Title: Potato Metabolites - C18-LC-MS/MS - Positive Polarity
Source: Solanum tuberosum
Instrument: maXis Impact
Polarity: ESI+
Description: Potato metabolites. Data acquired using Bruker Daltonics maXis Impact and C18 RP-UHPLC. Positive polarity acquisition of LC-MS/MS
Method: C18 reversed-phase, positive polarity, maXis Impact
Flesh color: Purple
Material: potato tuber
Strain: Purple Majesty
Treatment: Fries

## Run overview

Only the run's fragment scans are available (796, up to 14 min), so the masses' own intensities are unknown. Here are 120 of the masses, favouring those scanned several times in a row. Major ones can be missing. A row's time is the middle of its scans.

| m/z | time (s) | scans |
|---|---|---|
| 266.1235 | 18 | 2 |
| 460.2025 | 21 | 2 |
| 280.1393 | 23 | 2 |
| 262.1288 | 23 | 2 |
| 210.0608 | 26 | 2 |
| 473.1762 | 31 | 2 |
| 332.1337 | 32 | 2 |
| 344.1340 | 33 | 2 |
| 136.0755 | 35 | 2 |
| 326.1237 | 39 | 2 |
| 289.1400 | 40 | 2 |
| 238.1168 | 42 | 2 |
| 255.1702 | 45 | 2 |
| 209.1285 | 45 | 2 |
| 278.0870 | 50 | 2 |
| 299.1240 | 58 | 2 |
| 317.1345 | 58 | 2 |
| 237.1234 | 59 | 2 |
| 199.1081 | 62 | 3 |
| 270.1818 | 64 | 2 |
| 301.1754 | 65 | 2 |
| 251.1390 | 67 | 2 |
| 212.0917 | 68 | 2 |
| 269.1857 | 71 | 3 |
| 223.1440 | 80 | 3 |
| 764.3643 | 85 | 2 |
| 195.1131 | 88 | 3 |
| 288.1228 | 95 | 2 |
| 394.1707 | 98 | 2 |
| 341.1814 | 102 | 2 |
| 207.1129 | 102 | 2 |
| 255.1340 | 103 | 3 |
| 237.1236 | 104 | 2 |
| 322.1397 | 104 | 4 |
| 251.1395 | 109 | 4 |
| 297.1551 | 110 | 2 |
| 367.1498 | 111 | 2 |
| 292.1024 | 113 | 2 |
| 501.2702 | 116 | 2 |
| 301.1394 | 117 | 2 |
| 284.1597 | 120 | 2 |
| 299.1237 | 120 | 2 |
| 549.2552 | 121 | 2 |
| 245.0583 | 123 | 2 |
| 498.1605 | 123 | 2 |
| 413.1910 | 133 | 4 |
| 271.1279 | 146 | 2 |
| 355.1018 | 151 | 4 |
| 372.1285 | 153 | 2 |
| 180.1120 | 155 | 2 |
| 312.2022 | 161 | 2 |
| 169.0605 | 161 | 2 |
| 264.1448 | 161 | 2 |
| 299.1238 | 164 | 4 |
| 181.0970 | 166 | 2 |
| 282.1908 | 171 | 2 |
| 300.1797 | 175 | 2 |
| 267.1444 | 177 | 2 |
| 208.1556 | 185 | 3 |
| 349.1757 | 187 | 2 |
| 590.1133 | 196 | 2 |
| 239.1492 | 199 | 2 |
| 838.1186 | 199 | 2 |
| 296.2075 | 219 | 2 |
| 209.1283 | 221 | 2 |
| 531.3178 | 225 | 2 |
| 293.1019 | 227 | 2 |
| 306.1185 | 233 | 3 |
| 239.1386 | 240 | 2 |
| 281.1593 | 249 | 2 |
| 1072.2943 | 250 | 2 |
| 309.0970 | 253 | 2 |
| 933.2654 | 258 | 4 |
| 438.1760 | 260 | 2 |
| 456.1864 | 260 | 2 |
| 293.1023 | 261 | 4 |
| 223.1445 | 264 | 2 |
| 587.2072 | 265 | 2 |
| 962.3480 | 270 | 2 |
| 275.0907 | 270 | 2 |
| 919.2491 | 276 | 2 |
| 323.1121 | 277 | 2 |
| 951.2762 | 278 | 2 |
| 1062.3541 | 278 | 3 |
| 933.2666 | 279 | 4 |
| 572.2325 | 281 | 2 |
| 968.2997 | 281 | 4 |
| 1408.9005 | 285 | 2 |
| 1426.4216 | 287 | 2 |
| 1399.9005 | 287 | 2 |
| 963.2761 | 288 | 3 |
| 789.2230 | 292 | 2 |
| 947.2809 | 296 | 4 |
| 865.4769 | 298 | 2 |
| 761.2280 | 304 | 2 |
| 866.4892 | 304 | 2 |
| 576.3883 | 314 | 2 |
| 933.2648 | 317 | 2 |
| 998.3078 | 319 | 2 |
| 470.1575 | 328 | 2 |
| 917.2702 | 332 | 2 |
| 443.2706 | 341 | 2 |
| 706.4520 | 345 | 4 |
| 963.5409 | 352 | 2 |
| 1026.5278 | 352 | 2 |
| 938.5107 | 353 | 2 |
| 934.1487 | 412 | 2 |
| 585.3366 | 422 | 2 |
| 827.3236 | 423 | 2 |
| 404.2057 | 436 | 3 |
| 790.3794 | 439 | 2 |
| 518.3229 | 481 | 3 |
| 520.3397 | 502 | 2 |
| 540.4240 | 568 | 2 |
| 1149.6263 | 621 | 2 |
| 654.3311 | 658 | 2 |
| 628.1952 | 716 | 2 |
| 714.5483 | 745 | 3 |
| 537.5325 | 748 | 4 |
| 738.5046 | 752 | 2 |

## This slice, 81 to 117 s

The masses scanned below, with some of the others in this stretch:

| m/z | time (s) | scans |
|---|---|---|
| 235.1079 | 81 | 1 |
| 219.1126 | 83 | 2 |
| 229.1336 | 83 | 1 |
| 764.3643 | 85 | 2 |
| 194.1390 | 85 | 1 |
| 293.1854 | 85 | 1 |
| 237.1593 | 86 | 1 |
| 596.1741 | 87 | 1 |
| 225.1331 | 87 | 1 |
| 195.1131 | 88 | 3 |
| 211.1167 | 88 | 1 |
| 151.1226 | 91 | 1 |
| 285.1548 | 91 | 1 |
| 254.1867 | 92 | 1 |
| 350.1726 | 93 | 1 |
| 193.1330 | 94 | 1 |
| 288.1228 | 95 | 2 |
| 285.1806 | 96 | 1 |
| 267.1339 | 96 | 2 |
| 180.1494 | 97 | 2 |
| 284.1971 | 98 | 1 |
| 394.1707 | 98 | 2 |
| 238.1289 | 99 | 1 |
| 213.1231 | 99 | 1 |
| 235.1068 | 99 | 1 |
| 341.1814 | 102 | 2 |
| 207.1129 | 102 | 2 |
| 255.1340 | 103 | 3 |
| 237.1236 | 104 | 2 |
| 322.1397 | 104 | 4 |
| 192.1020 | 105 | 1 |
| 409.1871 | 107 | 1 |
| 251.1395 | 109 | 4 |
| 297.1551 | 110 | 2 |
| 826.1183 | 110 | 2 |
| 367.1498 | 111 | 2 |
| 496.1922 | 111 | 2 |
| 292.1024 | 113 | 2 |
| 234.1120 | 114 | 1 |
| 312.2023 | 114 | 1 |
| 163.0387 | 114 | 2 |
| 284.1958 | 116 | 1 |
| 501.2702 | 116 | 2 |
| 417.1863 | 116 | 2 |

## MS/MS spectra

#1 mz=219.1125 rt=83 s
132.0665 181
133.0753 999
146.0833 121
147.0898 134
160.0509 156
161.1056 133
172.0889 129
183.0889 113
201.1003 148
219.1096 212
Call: C12H15N2O2+; most likely C12H14N2O2 as [M+H]+. No structure assigned.
Peaks:
  133.0753 C8H9N2+ (loss of C4H6O2)
  146.0833 C9H10N2+•
  160.0509 C10H8O2+•

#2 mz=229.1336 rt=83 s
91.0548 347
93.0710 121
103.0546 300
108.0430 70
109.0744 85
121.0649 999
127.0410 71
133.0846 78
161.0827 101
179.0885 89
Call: C14H17N2O+; most likely C14H16N2O as [M+H]+. No structure assigned.
Candidates for C14H16N2O [M+H]+, with the chance of each:
  4-[2-(pyridin-4-ylmethylamino)ethyl]phenol, Oc1ccc(CCNCc2ccncc2)cc1, p=6%
  4-[2-(pyridin-2-ylmethylamino)ethyl]phenol, Oc1ccc(CCNCc2ccccn2)cc1, p=4%
  not listed, p=90%
Peaks:
  91.0548 C7H7+
  103.0546 C8H7+
  121.0649 C8H9O+
  161.0827 C10H11NO+•

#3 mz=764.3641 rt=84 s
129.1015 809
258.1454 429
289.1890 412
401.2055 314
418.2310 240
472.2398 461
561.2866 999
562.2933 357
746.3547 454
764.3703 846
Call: Precursor loses H2O to 746.3547, C8H13NO5 to 561.2866. No formula scored well. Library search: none.

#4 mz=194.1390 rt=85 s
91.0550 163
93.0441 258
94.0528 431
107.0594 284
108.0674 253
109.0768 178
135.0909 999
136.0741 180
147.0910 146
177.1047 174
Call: By mass alone: 147.0910 C9H11N2+, 135.0909 C8H11N2+, 107.0594 C6H7N2+, 93.0441 C5H5N2+. Formula candidates: C9H16N5+ 0.16. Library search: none.

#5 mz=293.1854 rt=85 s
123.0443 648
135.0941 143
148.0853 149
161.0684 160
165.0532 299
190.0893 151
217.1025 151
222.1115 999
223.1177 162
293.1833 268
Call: C16H25N2O3+; most likely C16H24N2O3 as [M+H]+. No structure assigned.

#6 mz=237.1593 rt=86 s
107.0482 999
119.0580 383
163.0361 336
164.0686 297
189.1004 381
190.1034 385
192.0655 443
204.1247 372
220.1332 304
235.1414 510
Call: Ion formula probably C13H21N2O2+. Some main peaks are unassigned, so the spectrum may be mixed.

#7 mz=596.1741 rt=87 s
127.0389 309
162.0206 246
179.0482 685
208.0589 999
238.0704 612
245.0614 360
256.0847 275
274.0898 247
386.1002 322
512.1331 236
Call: By mass alone: 127.0389 C6H7O3+. No formula scored well. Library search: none.

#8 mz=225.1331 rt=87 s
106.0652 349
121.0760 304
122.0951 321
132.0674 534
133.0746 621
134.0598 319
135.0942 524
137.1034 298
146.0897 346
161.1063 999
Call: By mass alone: 121.0760 C7H9N2+, 106.0652 C7H8N+. No formula scored well. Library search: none.

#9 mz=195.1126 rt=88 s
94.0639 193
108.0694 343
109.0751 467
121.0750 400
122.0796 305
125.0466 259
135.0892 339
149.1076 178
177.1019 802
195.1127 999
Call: The ion is C10H15N2O2+. Another ion of the same compound would help confirm this.
Peaks:
  109.0751 C6H9N2+ (loss of C4H6O2)
  121.0750 C7H9N2+ (loss of C3H6O2)
  125.0466 C6H7NO2+•
  149.1076 C9H13N2+ (loss of CH2O2)
  177.1019 C10H13N2O+ (loss of H2O)
  195.1127 precursor

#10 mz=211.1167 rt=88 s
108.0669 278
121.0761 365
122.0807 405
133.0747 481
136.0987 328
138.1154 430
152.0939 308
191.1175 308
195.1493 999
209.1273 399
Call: No formula scored well. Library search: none.

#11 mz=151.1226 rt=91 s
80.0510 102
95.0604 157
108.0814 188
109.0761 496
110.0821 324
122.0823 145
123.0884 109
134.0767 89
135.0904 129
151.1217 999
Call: The ion is C9H15N2+.

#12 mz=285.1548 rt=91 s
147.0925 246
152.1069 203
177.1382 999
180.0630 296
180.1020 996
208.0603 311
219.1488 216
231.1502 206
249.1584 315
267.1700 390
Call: By mass alone: 152.1069 C9H14NO+. No formula scored well. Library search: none.

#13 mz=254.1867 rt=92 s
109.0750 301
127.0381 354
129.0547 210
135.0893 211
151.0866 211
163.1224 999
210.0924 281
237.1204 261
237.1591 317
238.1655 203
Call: Precursor loses NH3 to 237.1591, C3H9NO2 to 163.1224. By mass alone: 163.1224 C10H15N2+, 151.0866 C8H11N2O+, 109.0750 C6H9N2+. No formula scored well. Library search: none.

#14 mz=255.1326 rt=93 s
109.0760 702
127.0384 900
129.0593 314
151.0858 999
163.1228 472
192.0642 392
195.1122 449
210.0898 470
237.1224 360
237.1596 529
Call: C12H19N2O4+; most likely C12H18N2O4 as [M+H]+. No structure assigned. This scan alone may not settle the call.
Peaks:
  109.0760 C6H9N2+
  127.0384 C6H7O3+
  151.0858 C8H11N2O+
  163.1228 C10H15N2+ (loss of C2H4O4)
  192.0642 C10H10NO3+
  195.1122 C10H15N2O2+ (loss of C2H4O2)
  237.1224 C12H17N2O3+ (loss of H2O)

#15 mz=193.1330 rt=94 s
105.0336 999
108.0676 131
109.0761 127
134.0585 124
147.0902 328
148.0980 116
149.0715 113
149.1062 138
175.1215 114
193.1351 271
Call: C11H17N2O+; most likely C11H16N2O as [M+H]+. No structure assigned.
Candidates for C11H16N2O [M+H]+, with the chance of each:
  Aminobutyl benzamide, NCCCCNC(=O)c1ccccc1, p=7%
  CC(C)N(C)NC(=O)c1ccccc1 (in silico), p=4%
  not listed, p=89%
Peaks:
  105.0336 C7H5O+ (loss of C4H12N2)
  108.0676 C6H8N2+•
  109.0761 C6H9N2+ (loss of C5H8O)
  149.0715 C8H9N2O+ (loss of C3H8)
  149.1062 C9H13N2+ (loss of C2H4O)
  193.1351 precursor

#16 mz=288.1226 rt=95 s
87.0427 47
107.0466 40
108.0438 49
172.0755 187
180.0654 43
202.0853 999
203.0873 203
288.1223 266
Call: The ion is C16H18NO4+.
Candidates for C16H17NO4 [M+H]+, with the chance of each:
  flexinine, OC1CC2N3CCC2(c2cc4c(cc2C3)OCO4)C2OC12, p=13%
  not listed, p=87%
Peaks:
  108.0438 C6H6NO+
  172.0755 C11H10NO+
  180.0654 C9H10NO3+
  202.0853 C12H12NO2+ (loss of C4H6O2)
  288.1223 precursor

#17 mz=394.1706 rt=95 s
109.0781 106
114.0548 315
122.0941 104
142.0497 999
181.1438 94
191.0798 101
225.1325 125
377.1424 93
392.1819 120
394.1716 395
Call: Ion formula probably C17H24N5O6+. Class: Carboxylic acids and derivatives. This scan alone may not settle the call.
Peaks:
  114.0548 C5H8NO2+
  142.0497 C6H8NO3+
  181.1438 C9H17N4+
  191.0798 C8H9N5O+•
  394.1716 precursor

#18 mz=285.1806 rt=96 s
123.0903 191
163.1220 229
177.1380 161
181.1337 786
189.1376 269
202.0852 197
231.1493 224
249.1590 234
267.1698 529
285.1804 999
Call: Ion formula probably C14H25N2O4+. This scan alone may not settle the call.
Peaks:
  163.1220 C10H15N2+
  177.1380 C11H17N2+
  181.1337 C10H17N2O+
  189.1376 C12H17N2+
  231.1493 C14H19N2O+ (loss of 3 H2O)
  249.1590 C14H21N2O2+ (loss of 2 H2O)
  267.1698 C14H23N2O3+ (loss of H2O)
  285.1804 precursor

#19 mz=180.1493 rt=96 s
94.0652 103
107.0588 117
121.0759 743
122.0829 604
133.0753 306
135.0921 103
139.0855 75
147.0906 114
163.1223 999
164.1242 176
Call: C10H18N3+; most likely C10H17N3 as [M+H]+. No structure assigned.
Peaks:
  94.0652 C6H8N+ (loss of C4H10N2)
  121.0759 C7H9N2+ (loss of C3H9N)
  122.0829 C7H10N2+•
  135.0921 C8H11N2+ (loss of C2H7N)
  163.1223 C10H15N2+ (loss of NH3)

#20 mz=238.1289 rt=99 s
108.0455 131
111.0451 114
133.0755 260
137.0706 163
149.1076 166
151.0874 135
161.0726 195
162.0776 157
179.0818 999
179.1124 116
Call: By mass alone: 137.0706 C7H9N2O+, 133.0755 C8H9N2+. Formula candidates: C10H16N5O2+ 0.09. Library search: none.

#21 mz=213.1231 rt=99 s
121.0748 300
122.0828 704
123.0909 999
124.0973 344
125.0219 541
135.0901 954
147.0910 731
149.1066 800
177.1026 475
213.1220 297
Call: C10H17N2O3+; most likely C10H16N2O3 as [M+H]+. No structure assigned.

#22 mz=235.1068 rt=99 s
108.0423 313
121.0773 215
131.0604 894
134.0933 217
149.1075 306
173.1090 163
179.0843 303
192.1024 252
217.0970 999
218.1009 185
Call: C12H15N2O3+; most likely C12H14N2O3 as [M+H]+. No structure assigned.

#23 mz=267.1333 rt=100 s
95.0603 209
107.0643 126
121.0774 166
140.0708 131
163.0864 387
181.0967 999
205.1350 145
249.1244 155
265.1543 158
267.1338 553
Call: C13H19N2O4+; most likely C13H18N2O4 as [M+H]+. No structure assigned.
Candidates for C13H18N2O4 [M+H]+, with the chance of each:
  CC(O)C1C(=O)N2C(C(=O)O)=C(C3CCNC3)CC12, p=15%
  not listed, p=85%
Peaks:
  95.0603 C5H7N2+
  140.0708 C7H10NO2+
  163.0864 C9H11N2O+
  181.0967 C9H13N2O2+ (loss of C4H6O2)
  267.1338 precursor

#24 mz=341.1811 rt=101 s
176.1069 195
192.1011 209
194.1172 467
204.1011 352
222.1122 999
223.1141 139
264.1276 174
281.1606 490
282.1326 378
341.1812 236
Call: Precursor loses C2H4O2 to 281.1606. Formula candidates: C15H25N4O5+ 0.79. If right, neutral C15H24N4O5, [M+H]+. If C15H25N4O5+: assigned product ions: 282.1326 C14H20NO5+, 281.1606 C13H21N4O3+, 222.1122 C12H16NO3+, 204.1011 C12H14NO2+, 194.1172 C11H16NO2+, 192.1011 C11H14NO2+, 176.1069 C11H14NO+. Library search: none.

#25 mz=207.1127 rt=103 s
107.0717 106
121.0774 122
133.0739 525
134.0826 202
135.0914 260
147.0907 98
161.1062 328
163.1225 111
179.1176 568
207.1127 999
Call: C11H15N2O2+; most likely C11H14N2O2 as [M+H]+. No structure assigned.
Peaks:
  134.0826 C8H10N2+•
  135.0914 C8H11N2+ (loss of C3H4O2)
  147.0907 C9H11N2+ (loss of C2H4O2)
  161.1062 C10H13N2+ (loss of CH2O2)
  163.1225 C10H15N2+ (loss of CO2)
  179.1176 C10H15N2O+ (loss of CO)
  207.1127 precursor

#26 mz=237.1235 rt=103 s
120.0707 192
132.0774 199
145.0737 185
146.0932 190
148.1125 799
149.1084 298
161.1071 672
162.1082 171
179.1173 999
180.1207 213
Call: Elutes with scan 14, and together they fit one molecule, C12H18N2O4, as [M+H]+ there and [M+H-H2O]+ here. So this ion is probably C12H17N2O3+.
Peaks:
  148.1125 C10H14N+ (loss of C2H3NO3)
  161.1071 C10H13N2+ (loss of C2H4O3)
  179.1173 C10H15N2O+ (loss of C2H2O2)

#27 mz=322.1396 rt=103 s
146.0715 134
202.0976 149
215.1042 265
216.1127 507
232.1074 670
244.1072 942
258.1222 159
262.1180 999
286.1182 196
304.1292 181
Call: C15H20N3O5+; most likely C15H19N3O5 as [M+H]+. No structure assigned.
Peaks:
  146.0715 C8H8N3+
  202.0976 C11H12N3O+
  215.1042 C12H13N3O+•
  216.1127 C12H14N3O+
  232.1074 C12H14N3O2+ (loss of C3H6O3)
  244.1072 C13H14N3O2+ (loss of C2H6O3)
  258.1222 C14H16N3O2+ (loss of CH2O2 + H2O)
  262.1180 C13H16N3O3+ (loss of C2H4O2)
  286.1182 C15H16N3O3+ (loss of 2 H2O)
  304.1292 C15H18N3O4+ (loss of H2O)

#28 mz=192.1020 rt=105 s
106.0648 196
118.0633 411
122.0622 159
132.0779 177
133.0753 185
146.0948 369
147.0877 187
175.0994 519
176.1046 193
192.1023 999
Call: The ion is C11H14NO2+. This scan alone may not settle the call.

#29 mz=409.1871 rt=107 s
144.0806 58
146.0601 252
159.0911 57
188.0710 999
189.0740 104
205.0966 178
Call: The ion is C22H25N4O4+. Class: Indoles and derivatives.
Peaks:
  144.0806 C10H10N+
  146.0601 C9H8NO+
  159.0911 C10H11N2+
  188.0710 C11H10NO2+
  205.0966 C11H13N2O2+

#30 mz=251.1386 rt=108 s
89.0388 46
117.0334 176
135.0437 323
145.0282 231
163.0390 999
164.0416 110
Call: [M+H]+ of C13H18N2O3: Caffeoyl putrescin, NCCCCNC(=O)C=Cc1ccc(O)c(O)c1, or an isomer much like it. Class: Cinnamic acids and derivatives.
Candidates for C13H18N2O3 [M+H]+, with the chance of each:
  Caffeoyl putrescin, NCCCCNC(=O)C=Cc1ccc(O)c(O)c1, p=44%
  not listed, p=56%
Peaks:
  89.0388 C7H5+
  117.0334 C8H5O+
  135.0437 C8H7O2+
  163.0390 C9H7O3+ (loss of C4H12N2)

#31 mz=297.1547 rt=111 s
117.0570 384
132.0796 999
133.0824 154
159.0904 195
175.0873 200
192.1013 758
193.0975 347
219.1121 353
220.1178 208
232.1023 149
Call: No formula scored well. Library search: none.

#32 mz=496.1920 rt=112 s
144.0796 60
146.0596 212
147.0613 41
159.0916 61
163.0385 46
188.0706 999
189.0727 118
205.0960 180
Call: The ion is C22H30N3O10+. Class: Carboxylic acids and derivatives.
Peaks:
  144.0796 C10H10N+
  146.0596 C9H8NO+
  159.0916 C10H11N2+
  163.0385 C9H7O3+
  188.0706 C11H10NO2+
  205.0960 C11H13N2O2+

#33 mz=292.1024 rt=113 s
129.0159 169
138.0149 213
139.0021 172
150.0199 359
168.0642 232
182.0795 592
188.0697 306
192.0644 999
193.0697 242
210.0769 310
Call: No formula scored well. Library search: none.

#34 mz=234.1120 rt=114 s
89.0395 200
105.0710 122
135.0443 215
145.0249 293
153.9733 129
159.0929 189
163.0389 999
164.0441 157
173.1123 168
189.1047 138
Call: The ion is C13H16NO3+.

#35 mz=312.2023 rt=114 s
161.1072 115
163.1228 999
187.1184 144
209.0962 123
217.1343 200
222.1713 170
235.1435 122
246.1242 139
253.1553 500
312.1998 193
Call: By mass alone: 163.1228 C10H15N2+, 161.1072 C10H13N2+. No formula scored well. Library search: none.

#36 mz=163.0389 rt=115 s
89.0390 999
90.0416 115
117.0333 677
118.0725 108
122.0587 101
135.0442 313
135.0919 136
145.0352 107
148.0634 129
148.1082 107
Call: The ion is C9H7O3+.
Candidates, with the chance of each:
  Caffeic acid, O=C(O)C=Cc1ccc(O)c(O)c1 as [M+H-H2O]+, p=26%
  4-oxatricyclo[5.2.1.02,6]deca-2(6),8-diene-3,5-dione, O=C1OC(=O)C2=C1C1C=CC2C1 as [M+H]+, p=3%
  not listed, p=71%
Peaks:
  89.0390 C7H5+ (loss of C2H2O3)
  117.0333 C8H5O+ (loss of CH2O2)
  135.0442 C8H7O2+ (loss of CO)

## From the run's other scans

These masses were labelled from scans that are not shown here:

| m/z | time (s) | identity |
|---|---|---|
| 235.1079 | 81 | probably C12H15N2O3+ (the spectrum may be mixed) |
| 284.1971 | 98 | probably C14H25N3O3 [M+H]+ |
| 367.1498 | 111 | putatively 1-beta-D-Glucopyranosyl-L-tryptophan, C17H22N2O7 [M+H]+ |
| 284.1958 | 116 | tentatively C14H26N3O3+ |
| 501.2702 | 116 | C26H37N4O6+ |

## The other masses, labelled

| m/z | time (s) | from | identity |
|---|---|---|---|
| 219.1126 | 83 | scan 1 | probably C12H14N2O2 [M+H]+ |
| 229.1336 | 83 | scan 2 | probably C14H16N2O [M+H]+ |
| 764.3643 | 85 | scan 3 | not assigned |
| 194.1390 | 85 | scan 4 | not assigned |
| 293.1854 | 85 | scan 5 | probably C16H24N2O3 [M+H]+ |
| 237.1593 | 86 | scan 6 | tentatively C13H21N2O2+ (the spectrum may be mixed) |
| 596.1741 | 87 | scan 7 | not assigned |
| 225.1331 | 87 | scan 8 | not assigned |
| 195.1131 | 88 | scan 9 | probably C10H15N2O2+ |
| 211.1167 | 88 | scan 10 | not assigned |
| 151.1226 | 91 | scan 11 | probably C9H15N2+ |
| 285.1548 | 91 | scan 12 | not assigned |
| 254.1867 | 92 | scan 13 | not assigned |
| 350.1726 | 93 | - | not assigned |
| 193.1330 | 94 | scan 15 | probably C11H16N2O [M+H]+ |
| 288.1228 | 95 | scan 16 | C16H18NO4+ |
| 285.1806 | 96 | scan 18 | tentatively C14H25N2O4+ |
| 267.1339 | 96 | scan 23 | probably C13H18N2O4 [M+H]+ |
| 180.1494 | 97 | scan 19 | probably C10H17N3 [M+H]+ |
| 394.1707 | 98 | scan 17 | tentatively C17H24N5O6+ |
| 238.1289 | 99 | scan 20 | not assigned |
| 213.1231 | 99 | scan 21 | probably C10H16N2O3 [M+H]+ |
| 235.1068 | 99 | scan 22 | probably C12H14N2O3 [M+H]+ |
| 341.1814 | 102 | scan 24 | not assigned |
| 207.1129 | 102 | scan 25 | probably C11H14N2O2 [M+H]+ |
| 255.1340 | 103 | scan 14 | probably C12H18N2O4 [M+H]+ |
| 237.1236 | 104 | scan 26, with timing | probably [M+H-H2O]+ of the molecule that gives 255.1340 (C12H18N2O4) |
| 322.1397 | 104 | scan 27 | probably C15H19N3O5 [M+H]+ |
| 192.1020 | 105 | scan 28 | probably C11H14NO2+ |
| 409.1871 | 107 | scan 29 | C22H25N4O4+ |
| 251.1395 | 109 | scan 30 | Caffeoyl putrescin or an isomer, C13H18N2O3 [M+H]+ |
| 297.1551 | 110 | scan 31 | not assigned |
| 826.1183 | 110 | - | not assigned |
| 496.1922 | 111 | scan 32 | C22H30N3O10+ |
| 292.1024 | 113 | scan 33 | not assigned |
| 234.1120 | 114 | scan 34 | probably C13H16NO3+ |
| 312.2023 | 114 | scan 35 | not assigned |
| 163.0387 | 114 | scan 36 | C9H7O3+ |
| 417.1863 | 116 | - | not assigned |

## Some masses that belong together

- At 103 s, 2 masses probably come from one molecule, C12H18N2O4: 255.1340 [M+H]+ and 237.1236 [M+H-H2O]+.